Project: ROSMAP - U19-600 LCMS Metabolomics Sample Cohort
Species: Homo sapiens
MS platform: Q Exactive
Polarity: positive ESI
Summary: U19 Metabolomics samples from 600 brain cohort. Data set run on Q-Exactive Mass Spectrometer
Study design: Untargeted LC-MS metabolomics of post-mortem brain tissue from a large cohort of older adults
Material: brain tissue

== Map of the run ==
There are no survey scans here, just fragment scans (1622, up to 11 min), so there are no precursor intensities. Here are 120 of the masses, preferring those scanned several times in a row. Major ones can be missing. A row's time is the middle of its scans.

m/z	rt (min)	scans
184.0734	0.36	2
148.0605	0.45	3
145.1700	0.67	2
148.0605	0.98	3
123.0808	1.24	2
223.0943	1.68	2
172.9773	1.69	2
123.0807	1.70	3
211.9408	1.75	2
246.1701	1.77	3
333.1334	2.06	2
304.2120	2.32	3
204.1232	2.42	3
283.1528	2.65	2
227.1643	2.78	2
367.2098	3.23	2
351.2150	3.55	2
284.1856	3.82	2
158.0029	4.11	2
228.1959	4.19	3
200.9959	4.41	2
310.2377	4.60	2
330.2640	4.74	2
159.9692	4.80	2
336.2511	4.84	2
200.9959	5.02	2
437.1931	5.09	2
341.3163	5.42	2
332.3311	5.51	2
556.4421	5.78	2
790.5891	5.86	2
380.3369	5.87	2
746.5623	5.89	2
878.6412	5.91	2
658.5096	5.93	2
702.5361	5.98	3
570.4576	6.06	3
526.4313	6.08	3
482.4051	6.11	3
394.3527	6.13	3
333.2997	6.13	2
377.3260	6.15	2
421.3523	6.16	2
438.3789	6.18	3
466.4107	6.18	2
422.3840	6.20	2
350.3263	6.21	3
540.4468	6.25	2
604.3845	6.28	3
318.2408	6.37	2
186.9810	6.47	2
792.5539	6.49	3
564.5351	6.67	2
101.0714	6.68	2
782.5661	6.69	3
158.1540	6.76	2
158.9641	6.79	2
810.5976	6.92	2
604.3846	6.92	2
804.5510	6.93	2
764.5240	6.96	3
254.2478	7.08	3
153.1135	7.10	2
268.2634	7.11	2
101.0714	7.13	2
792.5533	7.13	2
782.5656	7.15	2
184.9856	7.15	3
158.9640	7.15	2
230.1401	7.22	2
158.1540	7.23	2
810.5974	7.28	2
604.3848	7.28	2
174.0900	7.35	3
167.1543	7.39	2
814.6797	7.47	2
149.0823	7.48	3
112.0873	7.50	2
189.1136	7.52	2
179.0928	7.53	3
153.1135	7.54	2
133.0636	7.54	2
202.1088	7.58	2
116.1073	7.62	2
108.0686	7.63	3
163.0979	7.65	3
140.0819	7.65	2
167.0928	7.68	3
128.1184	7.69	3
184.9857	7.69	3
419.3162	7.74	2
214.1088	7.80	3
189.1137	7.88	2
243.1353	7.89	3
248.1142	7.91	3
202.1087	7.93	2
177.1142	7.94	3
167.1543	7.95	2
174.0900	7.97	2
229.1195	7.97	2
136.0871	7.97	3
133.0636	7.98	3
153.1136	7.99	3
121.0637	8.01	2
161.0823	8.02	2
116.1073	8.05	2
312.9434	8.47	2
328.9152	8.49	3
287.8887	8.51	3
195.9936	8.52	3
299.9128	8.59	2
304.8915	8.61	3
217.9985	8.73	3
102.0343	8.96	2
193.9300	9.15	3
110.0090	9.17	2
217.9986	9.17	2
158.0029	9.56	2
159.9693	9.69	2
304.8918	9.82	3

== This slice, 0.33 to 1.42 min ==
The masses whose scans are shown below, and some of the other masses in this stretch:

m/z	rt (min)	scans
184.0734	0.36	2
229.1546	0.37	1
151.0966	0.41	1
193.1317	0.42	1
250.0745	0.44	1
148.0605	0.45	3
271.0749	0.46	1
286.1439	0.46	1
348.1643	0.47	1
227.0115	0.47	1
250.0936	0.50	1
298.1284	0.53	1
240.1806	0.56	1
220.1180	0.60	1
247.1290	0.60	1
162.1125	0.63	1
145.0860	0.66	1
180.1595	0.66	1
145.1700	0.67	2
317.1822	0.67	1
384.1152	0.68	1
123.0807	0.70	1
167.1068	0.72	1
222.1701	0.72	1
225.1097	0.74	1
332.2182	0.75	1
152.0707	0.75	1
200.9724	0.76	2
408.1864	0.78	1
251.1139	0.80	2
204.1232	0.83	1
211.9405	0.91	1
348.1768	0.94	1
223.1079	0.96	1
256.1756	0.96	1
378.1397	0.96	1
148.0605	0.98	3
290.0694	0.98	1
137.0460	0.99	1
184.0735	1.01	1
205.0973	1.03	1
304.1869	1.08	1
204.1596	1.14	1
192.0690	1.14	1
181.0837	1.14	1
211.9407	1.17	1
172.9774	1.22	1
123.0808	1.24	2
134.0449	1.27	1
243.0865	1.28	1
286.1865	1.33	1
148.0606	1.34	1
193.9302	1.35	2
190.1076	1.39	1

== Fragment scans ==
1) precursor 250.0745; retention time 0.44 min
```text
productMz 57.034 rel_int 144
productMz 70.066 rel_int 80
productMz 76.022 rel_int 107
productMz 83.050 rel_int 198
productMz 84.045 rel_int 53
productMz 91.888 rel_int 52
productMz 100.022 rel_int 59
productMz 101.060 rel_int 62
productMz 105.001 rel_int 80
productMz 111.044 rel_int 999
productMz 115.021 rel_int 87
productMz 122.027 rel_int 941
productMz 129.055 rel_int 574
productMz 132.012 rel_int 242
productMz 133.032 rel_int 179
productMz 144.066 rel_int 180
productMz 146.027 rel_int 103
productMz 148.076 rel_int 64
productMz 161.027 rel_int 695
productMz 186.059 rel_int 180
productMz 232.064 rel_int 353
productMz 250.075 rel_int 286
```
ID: Ion C9H16NO5S+, likely [M+H]+ of C9H15NO5S; structure open. (p = 0.95). Likely class: Carboxylic acids and derivatives.
Assigned peaks: m/z 250.075 C9H16NO5S+ (precursor) | m/z 232.064 C9H14NO4S+ loss of H2O | m/z 186.059 C8H12NO2S+ loss of CH2O2 + H2O | m/z 161.027 C6H9O3S+ loss of C3H7NO2 | m/z 148.076 C9H10NO+ | m/z 146.027 C5H8NO2S+ | m/z 144.066 C6H10NO3+ | m/z 133.032 C5H9O2S+ | m/z 132.012 C4H6NO2S+ | m/z 129.055 C6H9O3+ | m/z 122.027 C3H8NO2S+ | m/z 115.021 C5H7OS+ | m/z 111.044 C6H7O2+ | m/z 105.001 C3H5O2S+ | m/z 101.060 C5H9O2+ | m/z 100.022 C4H6NS+ | m/z 84.045 C4H6NO+ | m/z 83.050 C5H7O+ | m/z 76.022 C2H6NS+ | m/z 70.066 C4H8N+ | m/z 57.034 C3H5O+
Candidates for C9H15NO5S [M+H]+, with the chance of each: CCC(=O)CC(SCC(N)C(=O)O)C(=O)O (in silico), p=12% | not listed, p=88%

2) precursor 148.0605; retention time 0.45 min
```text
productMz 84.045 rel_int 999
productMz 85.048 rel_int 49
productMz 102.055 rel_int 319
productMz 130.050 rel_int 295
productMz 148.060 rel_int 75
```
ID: glutamic acid, C5H9NO4, [M+H]+, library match (level 2). SMILES NC(CCC(=O)O)C(=O)O.
Assigned peaks: m/z 148.060 C5H10NO4+ (precursor) | m/z 130.050 C5H8NO3+ loss of H2O | m/z 102.055 C4H8NO2+ loss of CH2O2 | m/z 84.045 C4H6NO+ loss of CH2O2 + H2O

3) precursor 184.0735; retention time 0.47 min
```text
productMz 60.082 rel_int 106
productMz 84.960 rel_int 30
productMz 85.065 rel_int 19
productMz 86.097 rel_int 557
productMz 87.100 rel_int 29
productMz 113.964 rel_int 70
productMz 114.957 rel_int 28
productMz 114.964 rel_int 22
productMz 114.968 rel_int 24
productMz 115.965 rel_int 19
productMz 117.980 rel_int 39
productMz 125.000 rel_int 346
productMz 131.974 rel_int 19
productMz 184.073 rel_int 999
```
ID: Phosphocholine, C5H14NO4P, [M+H]+, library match (level 2). SMILES C[N+](C)(C)CCOP(=O)([O-])O. Belongs to Organonitrogen compounds.
Assigned peaks: m/z 184.073 C5H15NO4P+ (precursor) | m/z 125.000 C2H6O4P+ loss of C3H9N | m/z 86.097 C5H12N+ loss of H3PO4 | m/z 60.082 C3H10N+ protonated trimethylamine

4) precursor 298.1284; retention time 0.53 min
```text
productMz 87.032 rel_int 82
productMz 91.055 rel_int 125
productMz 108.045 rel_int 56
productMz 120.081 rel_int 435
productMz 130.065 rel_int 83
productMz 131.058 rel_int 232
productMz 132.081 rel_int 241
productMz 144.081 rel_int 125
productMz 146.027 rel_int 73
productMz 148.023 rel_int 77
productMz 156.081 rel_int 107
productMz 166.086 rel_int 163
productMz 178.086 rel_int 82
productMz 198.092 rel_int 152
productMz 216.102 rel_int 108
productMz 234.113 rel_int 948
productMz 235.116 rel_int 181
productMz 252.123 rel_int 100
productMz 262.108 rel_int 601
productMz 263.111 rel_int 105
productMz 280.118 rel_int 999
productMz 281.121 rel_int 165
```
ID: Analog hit: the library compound | O=CC(NC(Cc1ccccc1)C(=O)O)C(O)C(O)C(O)CO | [M+H]+ | delta -30.0106 | -CH2O. Formula C14H19NO6, [M+H]+. The formula is firmer than the structure.
Assigned peaks: m/z 280.118 C14H18NO5+ loss of H2O | m/z 262.108 C14H16NO4+ loss of 2 H2O | m/z 252.123 C13H18NO4+ loss of CH2O2 | m/z 234.113 C13H16NO3+ loss of CH2O2 + H2O | m/z 216.102 C13H14NO2+ | m/z 198.092 C13H12NO+ | m/z 178.086 C10H12NO2+ | m/z 166.086 C9H12NO2+ | m/z 156.081 C11H10N+ | m/z 144.081 C10H10N+ | m/z 132.081 C9H10N+ | m/z 130.065 C9H8N+ | m/z 120.081 C8H10N+ | m/z 91.055 C7H7+

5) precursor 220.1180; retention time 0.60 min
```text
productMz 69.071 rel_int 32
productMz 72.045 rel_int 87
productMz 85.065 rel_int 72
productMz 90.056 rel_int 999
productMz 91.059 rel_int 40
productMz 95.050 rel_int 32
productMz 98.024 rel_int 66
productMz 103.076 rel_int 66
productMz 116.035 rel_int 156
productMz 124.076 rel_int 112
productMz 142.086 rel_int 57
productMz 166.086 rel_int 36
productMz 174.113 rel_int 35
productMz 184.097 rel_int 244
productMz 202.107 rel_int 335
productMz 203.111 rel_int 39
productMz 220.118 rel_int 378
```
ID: pantothenic acid, C9H17NO5, [M+H]+, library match (level 2). SMILES CC(C)(CO)C(O)C(=O)NCCC(=O)O. Compound class: Organic oxygen compounds > Organooxygen compounds.
Assigned peaks: m/z 220.118 C9H18NO5+ (precursor) | m/z 202.107 C9H16NO4+ loss of H2O | m/z 184.097 C9H14NO3+ loss of 2 H2O | m/z 174.113 C8H16NO3+ loss of CH2O2 | m/z 166.086 C9H12NO2+ loss of 3 H2O | m/z 142.086 C7H12NO2+ loss of C2H6O3 | m/z 124.076 C7H10NO+ | m/z 116.035 C4H6NO3+ | m/z 103.076 C5H11O2+ | m/z 98.024 C4H4NO2+ | m/z 95.050 C6H7O+ | m/z 90.056 C3H8NO2+ | m/z 85.065 C5H9O+ | m/z 72.045 C3H6NO+ | m/z 69.071 C5H9+

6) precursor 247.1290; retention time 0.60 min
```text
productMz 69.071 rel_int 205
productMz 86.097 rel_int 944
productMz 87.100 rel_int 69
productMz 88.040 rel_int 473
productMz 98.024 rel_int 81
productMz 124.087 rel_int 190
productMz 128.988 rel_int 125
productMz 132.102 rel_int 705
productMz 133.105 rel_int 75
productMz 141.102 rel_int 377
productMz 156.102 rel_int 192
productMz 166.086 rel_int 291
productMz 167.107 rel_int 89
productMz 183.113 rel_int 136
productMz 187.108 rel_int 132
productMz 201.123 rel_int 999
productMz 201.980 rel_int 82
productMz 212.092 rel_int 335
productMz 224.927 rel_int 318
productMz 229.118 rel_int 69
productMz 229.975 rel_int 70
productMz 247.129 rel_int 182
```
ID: Tentative: aspartylleucine (C10H18N2O5, [M+H]+), CC(C)CC(NC(=O)C(N)CC(=O)O)C(=O)O, or a close isomer. (Organic acids and derivatives > Carboxylic acids and derivatives).
Assigned peaks: m/z 247.129 C10H19N2O5+ (precursor) | m/z 229.118 C10H17N2O4+ loss of H2O | m/z 212.092 C10H14NO4+ loss of H2O + NH3 | m/z 201.123 C9H17N2O3+ loss of CH2O2 | m/z 187.108 C8H15N2O3+ loss of C2H4O2 | m/z 183.113 C9H15N2O2+ loss of CH2O2 + H2O | m/z 166.086 C9H12NO2+ | m/z 156.102 C8H14NO2+ loss of C2H5NO3 | m/z 141.102 C7H13N2O+ | m/z 132.102 C6H14NO2+ | m/z 98.024 C4H4NO2+ | m/z 88.040 C3H6NO2+ | m/z 86.097 C5H12N+ | m/z 69.071 C5H9+

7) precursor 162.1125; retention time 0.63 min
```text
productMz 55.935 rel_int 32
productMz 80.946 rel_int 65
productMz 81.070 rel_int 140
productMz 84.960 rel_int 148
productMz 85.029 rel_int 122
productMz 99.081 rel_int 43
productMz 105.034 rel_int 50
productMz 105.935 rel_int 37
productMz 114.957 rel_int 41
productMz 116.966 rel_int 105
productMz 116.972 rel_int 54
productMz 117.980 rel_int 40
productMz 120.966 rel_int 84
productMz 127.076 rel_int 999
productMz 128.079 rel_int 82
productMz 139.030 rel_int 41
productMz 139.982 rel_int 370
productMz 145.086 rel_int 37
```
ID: Ion C7H16NO3+, likely [M+NH4]+ of C7H12O3; structure open. (p = 0.94).
Assigned peaks: m/z 127.076 C7H11O2+ loss of H2O + NH3 | m/z 99.081 C6H11O+ loss of CH5NO2 | m/z 85.029 C4H5O2+ | m/z 81.070 C6H9+
Candidates for C7H12O3 [M+NH4]+, with the chance of each: 3-Butyrl propionic acid, CCCC(=O)CCC(=O)O, p=14% | not listed, p=86%

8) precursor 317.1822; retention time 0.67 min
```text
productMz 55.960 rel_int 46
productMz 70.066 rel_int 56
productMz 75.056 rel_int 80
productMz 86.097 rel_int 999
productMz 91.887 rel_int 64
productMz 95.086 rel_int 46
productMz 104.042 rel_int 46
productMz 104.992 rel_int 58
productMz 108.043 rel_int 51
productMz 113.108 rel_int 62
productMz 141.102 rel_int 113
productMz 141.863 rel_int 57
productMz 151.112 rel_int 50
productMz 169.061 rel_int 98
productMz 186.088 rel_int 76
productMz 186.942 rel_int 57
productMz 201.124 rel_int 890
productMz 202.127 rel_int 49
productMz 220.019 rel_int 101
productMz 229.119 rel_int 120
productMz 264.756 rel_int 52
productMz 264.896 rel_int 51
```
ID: Ion C13H25N4O5+, likely [M+H]+ of C13H24N4O5; structure open. (p = 0.95).
Assigned peaks: m/z 229.119 C10H17N2O4+ loss of C3H8N2O | m/z 201.124 C9H17N2O3+ | m/z 186.088 C7H12N3O3+ | m/z 169.061 C7H9N2O3+ | m/z 151.112 C10H15O+ | m/z 141.102 C7H13N2O+ | m/z 113.108 C6H13N2+ | m/z 95.086 C7H11+ | m/z 86.097 C5H12N+ | m/z 75.056 C2H7N2O+ | m/z 70.066 C4H8N+

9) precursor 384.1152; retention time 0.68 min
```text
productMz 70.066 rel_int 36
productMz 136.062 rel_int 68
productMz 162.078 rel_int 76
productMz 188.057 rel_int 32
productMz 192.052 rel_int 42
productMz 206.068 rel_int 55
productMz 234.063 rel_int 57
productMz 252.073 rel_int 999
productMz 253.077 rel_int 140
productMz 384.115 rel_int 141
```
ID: S-N6-succinyladenosine, C14H17N5O8, [M+H]+, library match (level 2). SMILES O=C(O)CC(Nc1ncnc2c1ncn2C1OC(CO)C(O)C1O)C(=O)O.
Assigned peaks: m/z 384.115 C14H18N5O8+ (precursor) | m/z 252.073 C9H10N5O4+ | m/z 234.063 C9H8N5O3+ | m/z 206.068 C8H8N5O2+ | m/z 192.052 C7H6N5O2+ | m/z 162.078 C7H8N5+ | m/z 136.062 C5H6N5+ protonated adenine

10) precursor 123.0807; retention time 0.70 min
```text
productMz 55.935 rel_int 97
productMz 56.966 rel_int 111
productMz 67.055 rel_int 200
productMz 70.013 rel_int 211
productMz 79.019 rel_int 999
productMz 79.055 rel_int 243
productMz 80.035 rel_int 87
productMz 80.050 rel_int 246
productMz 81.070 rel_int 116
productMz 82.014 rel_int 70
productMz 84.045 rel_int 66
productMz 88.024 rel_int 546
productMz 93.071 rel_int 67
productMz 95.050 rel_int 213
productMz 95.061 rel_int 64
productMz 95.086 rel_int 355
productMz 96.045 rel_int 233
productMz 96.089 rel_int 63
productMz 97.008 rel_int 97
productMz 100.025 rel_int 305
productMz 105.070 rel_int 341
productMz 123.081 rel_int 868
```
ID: Ion C8H11O+, likely [M+H]+ of C8H10O; structure open. (p = 0.93).
Assigned peaks: m/z 123.081 C8H11O+ (precursor) | m/z 105.070 C8H9+ loss of H2O | m/z 95.086 C7H11+ loss of CO | m/z 95.050 C6H7O+ loss of C2H4 | m/z 93.071 C7H9+ loss of CH2O | m/z 81.070 C6H9+ loss of C2H2O | m/z 79.055 C6H7+ loss of C2H4O | m/z 79.019 C5H3O+ loss of C3H8 | m/z 67.055 C5H7+ loss of C3H4O

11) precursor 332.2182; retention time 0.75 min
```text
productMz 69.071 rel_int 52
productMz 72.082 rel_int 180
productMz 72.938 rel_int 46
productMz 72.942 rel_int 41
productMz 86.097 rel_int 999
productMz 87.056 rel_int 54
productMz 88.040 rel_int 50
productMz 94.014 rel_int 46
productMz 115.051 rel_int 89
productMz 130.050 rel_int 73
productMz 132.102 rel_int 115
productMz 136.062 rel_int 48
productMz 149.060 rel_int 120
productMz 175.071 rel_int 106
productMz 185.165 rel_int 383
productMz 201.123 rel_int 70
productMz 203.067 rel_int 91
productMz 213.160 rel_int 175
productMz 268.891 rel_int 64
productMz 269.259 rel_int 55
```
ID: Ion C15H30N3O5+, likely [M+H]+ of C15H29N3O5; structure open. (p = 0.94).
Assigned peaks: m/z 213.160 C11H21N2O2+ | m/z 203.067 C7H11N2O5+ | m/z 201.123 C9H17N2O3+ | m/z 185.165 C10H21N2O+ | m/z 175.071 C6H11N2O4+ | m/z 149.060 C9H9O2+ | m/z 136.062 C4H10NO4+ | m/z 132.102 C6H14NO2+ | m/z 130.050 C5H8NO3+ | m/z 115.051 C4H7N2O2+ | m/z 94.014 CH4NO4+ | m/z 88.040 C3H6NO2+ | m/z 87.056 C3H7N2O+ | m/z 86.097 C5H12N+ | m/z 72.082 C4H10N+ | m/z 69.071 C5H9+

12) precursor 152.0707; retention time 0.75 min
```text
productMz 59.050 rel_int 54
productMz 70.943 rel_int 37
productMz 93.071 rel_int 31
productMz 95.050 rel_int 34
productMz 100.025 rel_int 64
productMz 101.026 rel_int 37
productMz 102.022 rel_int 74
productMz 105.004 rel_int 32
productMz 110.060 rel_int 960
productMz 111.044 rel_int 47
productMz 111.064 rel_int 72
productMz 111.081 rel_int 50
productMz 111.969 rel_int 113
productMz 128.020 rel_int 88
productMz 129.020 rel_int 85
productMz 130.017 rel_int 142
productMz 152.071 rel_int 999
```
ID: Best structure, with high confidence: Acetaminophen, CC(=O)Nc1ccc(O)cc1 (C8H9NO2, [M+H]+). (p = 0.91). Likely class: Phenols.
Assigned peaks: m/z 152.071 C8H10NO2+ (precursor) | m/z 111.044 C6H7O2+ loss of C2H3N | m/z 110.060 C6H8NO+ loss of C2H2O | m/z 59.050 C3H7O+ loss of C5H3NO
Candidates for C8H9NO2 [M+H]+, with the chance of each: Acetaminophen, CC(=O)Nc1ccc(O)cc1, p=91% | not listed, p=9%

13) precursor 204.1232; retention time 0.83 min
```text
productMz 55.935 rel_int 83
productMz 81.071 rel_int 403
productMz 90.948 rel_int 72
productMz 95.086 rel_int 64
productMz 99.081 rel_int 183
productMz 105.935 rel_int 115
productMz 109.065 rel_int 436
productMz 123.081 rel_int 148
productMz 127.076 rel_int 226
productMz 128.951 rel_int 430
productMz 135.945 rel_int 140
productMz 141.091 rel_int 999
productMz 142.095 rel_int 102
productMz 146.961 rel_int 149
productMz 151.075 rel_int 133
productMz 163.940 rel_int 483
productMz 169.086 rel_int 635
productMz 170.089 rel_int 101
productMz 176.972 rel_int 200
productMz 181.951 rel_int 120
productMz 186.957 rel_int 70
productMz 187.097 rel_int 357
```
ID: Ion C9H18NO4+, likely [M+NH4]+ of C9H14O4; structure open. (p = 0.99).
Assigned peaks: m/z 187.097 C9H15O4+ loss of NH3 | m/z 169.086 C9H13O3+ loss of H2O + NH3 | m/z 151.075 C9H11O2+ loss of 2 H2O + NH3 | m/z 141.091 C8H13O2+ loss of CH5NO2 | m/z 127.076 C7H11O2+ loss of C2H7NO2 | m/z 123.081 C8H11O+ | m/z 109.065 C7H9O+ | m/z 99.081 C6H11O+ | m/z 95.086 C7H11+ | m/z 81.071 C6H9+
Candidates for C9H14O4 [M+NH4]+, with the chance of each: 1,1-Cyclopentanediacetic acid, O=C(O)CC1(CC(=O)O)CCCC1, p=16% | 3-(2,2-dimethyl-5-oxooxolan-3-yl)propanoic acid, CC1(C)OC(=O)CC1CCC(=O)O, p=4% | not listed, p=80%

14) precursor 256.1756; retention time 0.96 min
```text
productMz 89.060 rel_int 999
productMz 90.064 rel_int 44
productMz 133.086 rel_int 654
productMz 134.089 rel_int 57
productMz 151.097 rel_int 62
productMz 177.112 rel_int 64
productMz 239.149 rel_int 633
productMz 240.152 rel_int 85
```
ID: Best structure, with high confidence: pentaethylene glycol, OCCOCCOCCOCCOCCO (C10H22O6, [M+NH4]+). (p = 0.91). Likely class: Organooxygen compounds.
Assigned peaks: m/z 239.149 C10H23O6+ loss of NH3 | m/z 177.112 C8H17O4+ | m/z 151.097 C6H15O4+ | m/z 133.086 C6H13O3+ | m/z 89.060 C4H9O2+
Candidates for C10H22O6 [M+NH4]+, with the chance of each: pentaethylene glycol, OCCOCCOCCOCCOCCO, p=91% | not listed, p=9%

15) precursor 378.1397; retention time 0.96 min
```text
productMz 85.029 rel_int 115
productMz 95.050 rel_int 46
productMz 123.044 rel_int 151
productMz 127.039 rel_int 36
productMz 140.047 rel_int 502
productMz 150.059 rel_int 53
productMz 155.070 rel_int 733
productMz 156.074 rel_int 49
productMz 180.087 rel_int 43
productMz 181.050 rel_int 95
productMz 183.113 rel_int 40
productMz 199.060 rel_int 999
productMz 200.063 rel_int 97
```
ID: Glucosyringic acid, COc1cc(C(=O)O)cc(OC)c1OC1OC(CO)C(O)C(O)C1O or a close isomer (C15H20O10, [M+NH4]+). (p = 0.94). Likely class: Tannins.
Assigned peaks: m/z 199.060 C9H11O5+ | m/z 181.050 C9H9O4+ | m/z 180.087 C6H14NO5+ | m/z 155.070 C8H11O3+ | m/z 140.047 C7H8O3+• | m/z 123.044 C7H7O2+ | m/z 95.050 C6H7O+ | m/z 85.029 C4H5O2+
Candidates for C15H20O10 [M+NH4]+, with the chance of each: Glucosyringic acid, COc1cc(C(=O)O)cc(OC)c1OC1OC(CO)C(O)C(O)C1O, p=40% | Benzoic acid + 1O, 2MeO, O-Hex, COc1cc(C(=O)OC2OC(CO)C(O)C(O)C2O)cc(OC)c1O, p=12% | not listed, p=48%

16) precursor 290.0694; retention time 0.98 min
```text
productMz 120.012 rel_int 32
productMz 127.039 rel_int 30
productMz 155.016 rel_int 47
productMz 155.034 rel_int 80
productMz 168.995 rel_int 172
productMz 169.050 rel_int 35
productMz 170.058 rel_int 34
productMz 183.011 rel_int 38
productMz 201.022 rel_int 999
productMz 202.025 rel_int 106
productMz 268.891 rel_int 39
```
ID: Ion formula C11H16NO6S+; adduct and structure open. (p = 0.99). Likely class: Carboxylic acids and derivatives.
Assigned peaks: m/z 201.022 C8H9O4S+ loss of C3H7NO2 | m/z 168.995 C7H5O3S+ | m/z 155.034 C7H7O4+ | m/z 155.016 C7H7O2S+

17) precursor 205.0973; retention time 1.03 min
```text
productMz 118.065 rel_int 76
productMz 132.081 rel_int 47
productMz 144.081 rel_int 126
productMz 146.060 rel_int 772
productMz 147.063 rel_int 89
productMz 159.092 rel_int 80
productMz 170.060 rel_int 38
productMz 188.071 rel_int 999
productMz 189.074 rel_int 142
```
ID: Level 2: Tryptophan | C11H12N2O2 | [M+H]+ | NC(Cc1c[nH]c2ccccc12)C(=O)O Ambiguous: O=C(O)CNCc1c[nH]c2ccccc12 fits too. Compound class: Indoles and derivatives.
Assigned peaks: m/z 188.071 C11H10NO2+ loss of NH3 | m/z 170.060 C11H8NO+ loss of H2O + NH3 | m/z 159.092 C10H11N2+ loss of CH2O2 | m/z 146.060 C9H8NO+ loss of C2H5NO | m/z 144.081 C10H10N+ loss of CH3NO2 | m/z 132.081 C9H10N+ loss of C2H3NO2 | m/z 118.065 C8H8N+ loss of C3H5NO2

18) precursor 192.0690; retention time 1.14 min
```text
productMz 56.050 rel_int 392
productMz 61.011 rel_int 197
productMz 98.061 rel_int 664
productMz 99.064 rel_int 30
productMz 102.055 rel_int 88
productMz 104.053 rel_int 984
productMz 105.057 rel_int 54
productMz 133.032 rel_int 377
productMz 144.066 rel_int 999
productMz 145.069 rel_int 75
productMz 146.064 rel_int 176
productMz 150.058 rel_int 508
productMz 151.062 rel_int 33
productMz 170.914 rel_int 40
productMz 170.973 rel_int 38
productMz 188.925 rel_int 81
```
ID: Putatively N-acetyl-dl-methionine (C7H13NO3S, [M+H]+): CSCCC(NC(C)=O)C(=O)O The spectrum does not separate it from CCCC(=O)NC(CS)C(=O)O. Belongs to Organic acids and derivatives / Carboxylic acids and derivatives.
Assigned peaks: m/z 150.058 C5H12NO2S+ loss of C2H2O | m/z 146.064 C6H12NOS+ loss of CH2O2 | m/z 144.066 C6H10NO3+ loss of CH4S | m/z 133.032 C5H9O2S+ loss of C2H5NO | m/z 104.053 C4H10NS+ loss of C3H4O3 | m/z 102.055 C4H8NO2+ loss of C3H6OS | m/z 98.061 C5H8NO+ loss of C2H6O2S | m/z 61.011 C2H5S+ | m/z 56.050 C3H6N+

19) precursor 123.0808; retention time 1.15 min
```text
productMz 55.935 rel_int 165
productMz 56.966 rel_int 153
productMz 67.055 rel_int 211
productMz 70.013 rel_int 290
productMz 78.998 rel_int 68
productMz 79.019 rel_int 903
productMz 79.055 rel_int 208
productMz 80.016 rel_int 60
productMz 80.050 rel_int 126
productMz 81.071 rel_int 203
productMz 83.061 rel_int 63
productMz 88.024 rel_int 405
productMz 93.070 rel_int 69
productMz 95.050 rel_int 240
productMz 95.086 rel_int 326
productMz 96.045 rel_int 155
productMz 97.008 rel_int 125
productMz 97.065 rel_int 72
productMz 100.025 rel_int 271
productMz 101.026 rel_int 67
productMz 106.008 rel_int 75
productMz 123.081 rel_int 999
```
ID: Ion C8H11O+, likely [M+H]+ of C8H10O; structure open. (p = 0.94).
Assigned peaks: m/z 123.081 C8H11O+ (precursor) | m/z 97.065 C6H9O+ loss of C2H2 | m/z 95.086 C7H11+ loss of CO | m/z 95.050 C6H7O+ loss of C2H4 | m/z 93.070 C7H9+ loss of CH2O | m/z 81.071 C6H9+ loss of C2H2O | m/z 79.055 C6H7+ loss of C2H4O | m/z 79.019 C5H3O+ loss of C3H8 | m/z 67.055 C5H7+ loss of C3H4O

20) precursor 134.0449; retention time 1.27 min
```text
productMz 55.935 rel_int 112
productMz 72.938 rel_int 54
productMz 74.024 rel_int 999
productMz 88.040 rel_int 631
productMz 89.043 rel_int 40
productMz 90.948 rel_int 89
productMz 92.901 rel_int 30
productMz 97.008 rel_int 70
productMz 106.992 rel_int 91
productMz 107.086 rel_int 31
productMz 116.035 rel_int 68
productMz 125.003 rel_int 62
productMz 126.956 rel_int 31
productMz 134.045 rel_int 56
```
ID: Best structure, with high confidence: Aspartic acid, NC(CC(=O)O)C(=O)O (C4H7NO4, [M+H]+). (p = 0.96). Likely class: Carboxylic acids and derivatives.
Assigned peaks: m/z 134.045 C4H8NO4+ (precursor) | m/z 116.035 C4H6NO3+ loss of H2O | m/z 88.040 C3H6NO2+ loss of CH2O2 | m/z 74.024 C2H4NO2+ loss of C2H4O2
Candidates for C4H7NO4 [M+H]+, with the chance of each: Aspartic acid, NC(CC(=O)O)C(=O)O, p=96% | not listed, p=4%

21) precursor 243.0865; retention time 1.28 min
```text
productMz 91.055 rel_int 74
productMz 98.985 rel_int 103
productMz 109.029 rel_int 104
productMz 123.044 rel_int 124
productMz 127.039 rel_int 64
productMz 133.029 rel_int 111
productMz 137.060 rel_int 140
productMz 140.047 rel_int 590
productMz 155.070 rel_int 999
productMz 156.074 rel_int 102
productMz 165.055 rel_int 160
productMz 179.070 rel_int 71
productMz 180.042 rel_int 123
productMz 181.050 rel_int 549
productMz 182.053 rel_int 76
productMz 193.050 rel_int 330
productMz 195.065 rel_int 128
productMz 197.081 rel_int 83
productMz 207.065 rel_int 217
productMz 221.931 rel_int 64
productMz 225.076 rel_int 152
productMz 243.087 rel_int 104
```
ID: Ion C11H15O6+, likely [M+H]+ of C11H14O6; structure open. (p = 0.98). Likely class: Organooxygen compounds.
Assigned peaks: m/z 243.087 C11H15O6+ (precursor) | m/z 225.076 C11H13O5+ loss of H2O | m/z 207.065 C11H11O4+ loss of 2 H2O | m/z 197.081 C10H13O4+ loss of CH2O2 | m/z 195.065 C10H11O4+ loss of CH4O2 | m/z 193.050 C10H9O4+ | m/z 181.050 C9H9O4+ loss of C2H6O2 | m/z 180.042 C9H8O4+• | m/z 179.070 C10H11O3+ loss of CH2O2 + H2O | m/z 165.055 C9H9O3+ loss of C2H6O3 | m/z 155.070 C8H11O3+ loss of C3H4O3 | m/z 140.047 C7H8O3+• | m/z 137.060 C8H9O2+ | m/z 133.029 C8H5O2+ | m/z 127.039 C6H7O3+ | m/z 123.044 C7H7O2+ | m/z 109.029 C6H5O2+ | m/z 91.055 C7H7+
Candidates for C11H14O6 [M+H]+, with the chance of each: 2,3-dihydroxy-1-(4-hydroxy-3,5-dimethoxyphenyl)propan-1-one, COc1cc(C(=O)C(O)CO)cc(OC)c1O, p=48% | methyl 2-hydroxy-2-(4-hydroxy-3,5-dimethoxyphenyl)acetate, COC(=O)C(O)c1cc(OC)c(O)c(OC)c1, p=4% | not listed, p=48%

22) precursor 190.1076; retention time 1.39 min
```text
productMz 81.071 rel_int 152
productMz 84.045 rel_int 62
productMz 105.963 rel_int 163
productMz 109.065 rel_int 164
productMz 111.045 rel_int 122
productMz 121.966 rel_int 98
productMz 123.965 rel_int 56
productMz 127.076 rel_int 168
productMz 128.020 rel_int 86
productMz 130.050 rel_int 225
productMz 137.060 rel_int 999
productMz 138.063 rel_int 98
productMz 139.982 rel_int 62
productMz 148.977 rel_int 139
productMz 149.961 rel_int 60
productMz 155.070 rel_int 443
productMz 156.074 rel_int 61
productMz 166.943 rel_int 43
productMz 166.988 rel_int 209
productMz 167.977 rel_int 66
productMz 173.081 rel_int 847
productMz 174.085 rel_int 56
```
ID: Ion formula C8H16NO4+; adduct and structure open. (p = 1.00).
Assigned peaks: m/z 173.081 C8H13O4+ loss of NH3 | m/z 155.070 C8H11O3+ loss of H2O + NH3 | m/z 137.060 C8H9O2+ loss of 2 H2O + NH3 | m/z 127.076 C7H11O2+ loss of CH5NO2 | m/z 111.045 C6H7O2+ | m/z 109.065 C7H9O+ | m/z 81.071 C6H9+

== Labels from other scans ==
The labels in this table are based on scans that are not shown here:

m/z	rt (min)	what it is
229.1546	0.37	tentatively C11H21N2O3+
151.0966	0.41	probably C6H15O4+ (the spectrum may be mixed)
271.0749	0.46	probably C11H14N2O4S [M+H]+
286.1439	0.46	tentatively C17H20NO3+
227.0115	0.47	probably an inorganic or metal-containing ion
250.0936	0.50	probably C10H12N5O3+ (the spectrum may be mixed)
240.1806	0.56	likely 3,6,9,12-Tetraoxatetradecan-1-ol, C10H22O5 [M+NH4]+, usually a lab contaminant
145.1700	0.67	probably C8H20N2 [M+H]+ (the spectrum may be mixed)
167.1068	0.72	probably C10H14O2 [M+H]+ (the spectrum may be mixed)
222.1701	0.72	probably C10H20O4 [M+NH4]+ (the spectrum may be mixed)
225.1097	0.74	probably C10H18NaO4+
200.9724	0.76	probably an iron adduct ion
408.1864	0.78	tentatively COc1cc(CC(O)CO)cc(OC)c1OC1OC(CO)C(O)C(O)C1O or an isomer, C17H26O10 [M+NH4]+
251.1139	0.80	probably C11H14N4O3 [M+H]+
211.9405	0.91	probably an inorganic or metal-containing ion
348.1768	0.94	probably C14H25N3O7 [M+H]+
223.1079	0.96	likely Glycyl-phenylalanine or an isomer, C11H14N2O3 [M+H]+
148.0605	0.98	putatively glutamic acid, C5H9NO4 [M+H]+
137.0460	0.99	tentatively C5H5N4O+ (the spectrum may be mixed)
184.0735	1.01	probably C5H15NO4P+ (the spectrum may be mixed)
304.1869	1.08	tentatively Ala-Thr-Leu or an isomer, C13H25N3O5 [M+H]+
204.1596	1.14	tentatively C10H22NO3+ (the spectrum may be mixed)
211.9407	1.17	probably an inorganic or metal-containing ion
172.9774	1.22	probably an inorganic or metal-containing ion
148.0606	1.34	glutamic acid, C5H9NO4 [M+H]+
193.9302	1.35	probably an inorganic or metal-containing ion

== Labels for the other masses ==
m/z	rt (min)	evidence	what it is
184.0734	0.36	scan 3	putatively Phosphocholine, C5H14NO4P [M+H]+
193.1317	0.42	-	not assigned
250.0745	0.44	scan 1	probably C9H15NO5S [M+H]+
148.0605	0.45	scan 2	putatively glutamic acid, C5H9NO4 [M+H]+
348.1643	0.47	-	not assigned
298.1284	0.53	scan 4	probably C14H19NO6 [M+H]+
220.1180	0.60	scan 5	putatively pantothenic acid, C9H17NO5 [M+H]+
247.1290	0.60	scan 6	tentatively aspartylleucine or an isomer, C10H18N2O5 [M+H]+
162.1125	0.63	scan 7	probably C7H12O3 [M+NH4]+
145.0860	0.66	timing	probably [M+H]+ of the molecule that gives 162.1125 (C7H12O3)
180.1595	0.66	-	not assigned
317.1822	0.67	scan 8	probably C13H24N4O5 [M+H]+
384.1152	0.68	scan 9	putatively S-N6-succinyladenosine, C14H17N5O8 [M+H]+
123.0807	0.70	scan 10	probably C8H10O [M+H]+
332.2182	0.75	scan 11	probably C15H29N3O5 [M+H]+
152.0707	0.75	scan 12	Acetaminophen, C8H9NO2 [M+H]+
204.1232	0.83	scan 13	probably C9H14O4 [M+NH4]+
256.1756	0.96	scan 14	pentaethylene glycol, C10H22O6 [M+NH4]+, usually a lab contaminant
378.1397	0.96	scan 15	Glucosyringic acid or an isomer, C15H20O10 [M+NH4]+
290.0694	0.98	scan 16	C11H16NO6S+
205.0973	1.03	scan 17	putatively Tryptophan or an isomer, C11H12N2O2 [M+H]+
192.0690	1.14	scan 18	putatively N-acetyl-dl-methionine or an isomer, C7H13NO3S [M+H]+
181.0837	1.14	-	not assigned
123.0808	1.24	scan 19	probably C8H10O [M+H]+
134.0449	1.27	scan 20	Aspartic acid, C4H7NO4 [M+H]+
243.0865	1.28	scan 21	probably C11H14O6 [M+H]+
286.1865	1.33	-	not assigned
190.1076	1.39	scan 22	C8H16NO4+

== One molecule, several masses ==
- At 0.63 min, 2 masses probably come from one molecule, C7H12O3: 162.1125 [M+NH4]+ and 145.0860 [M+H]+.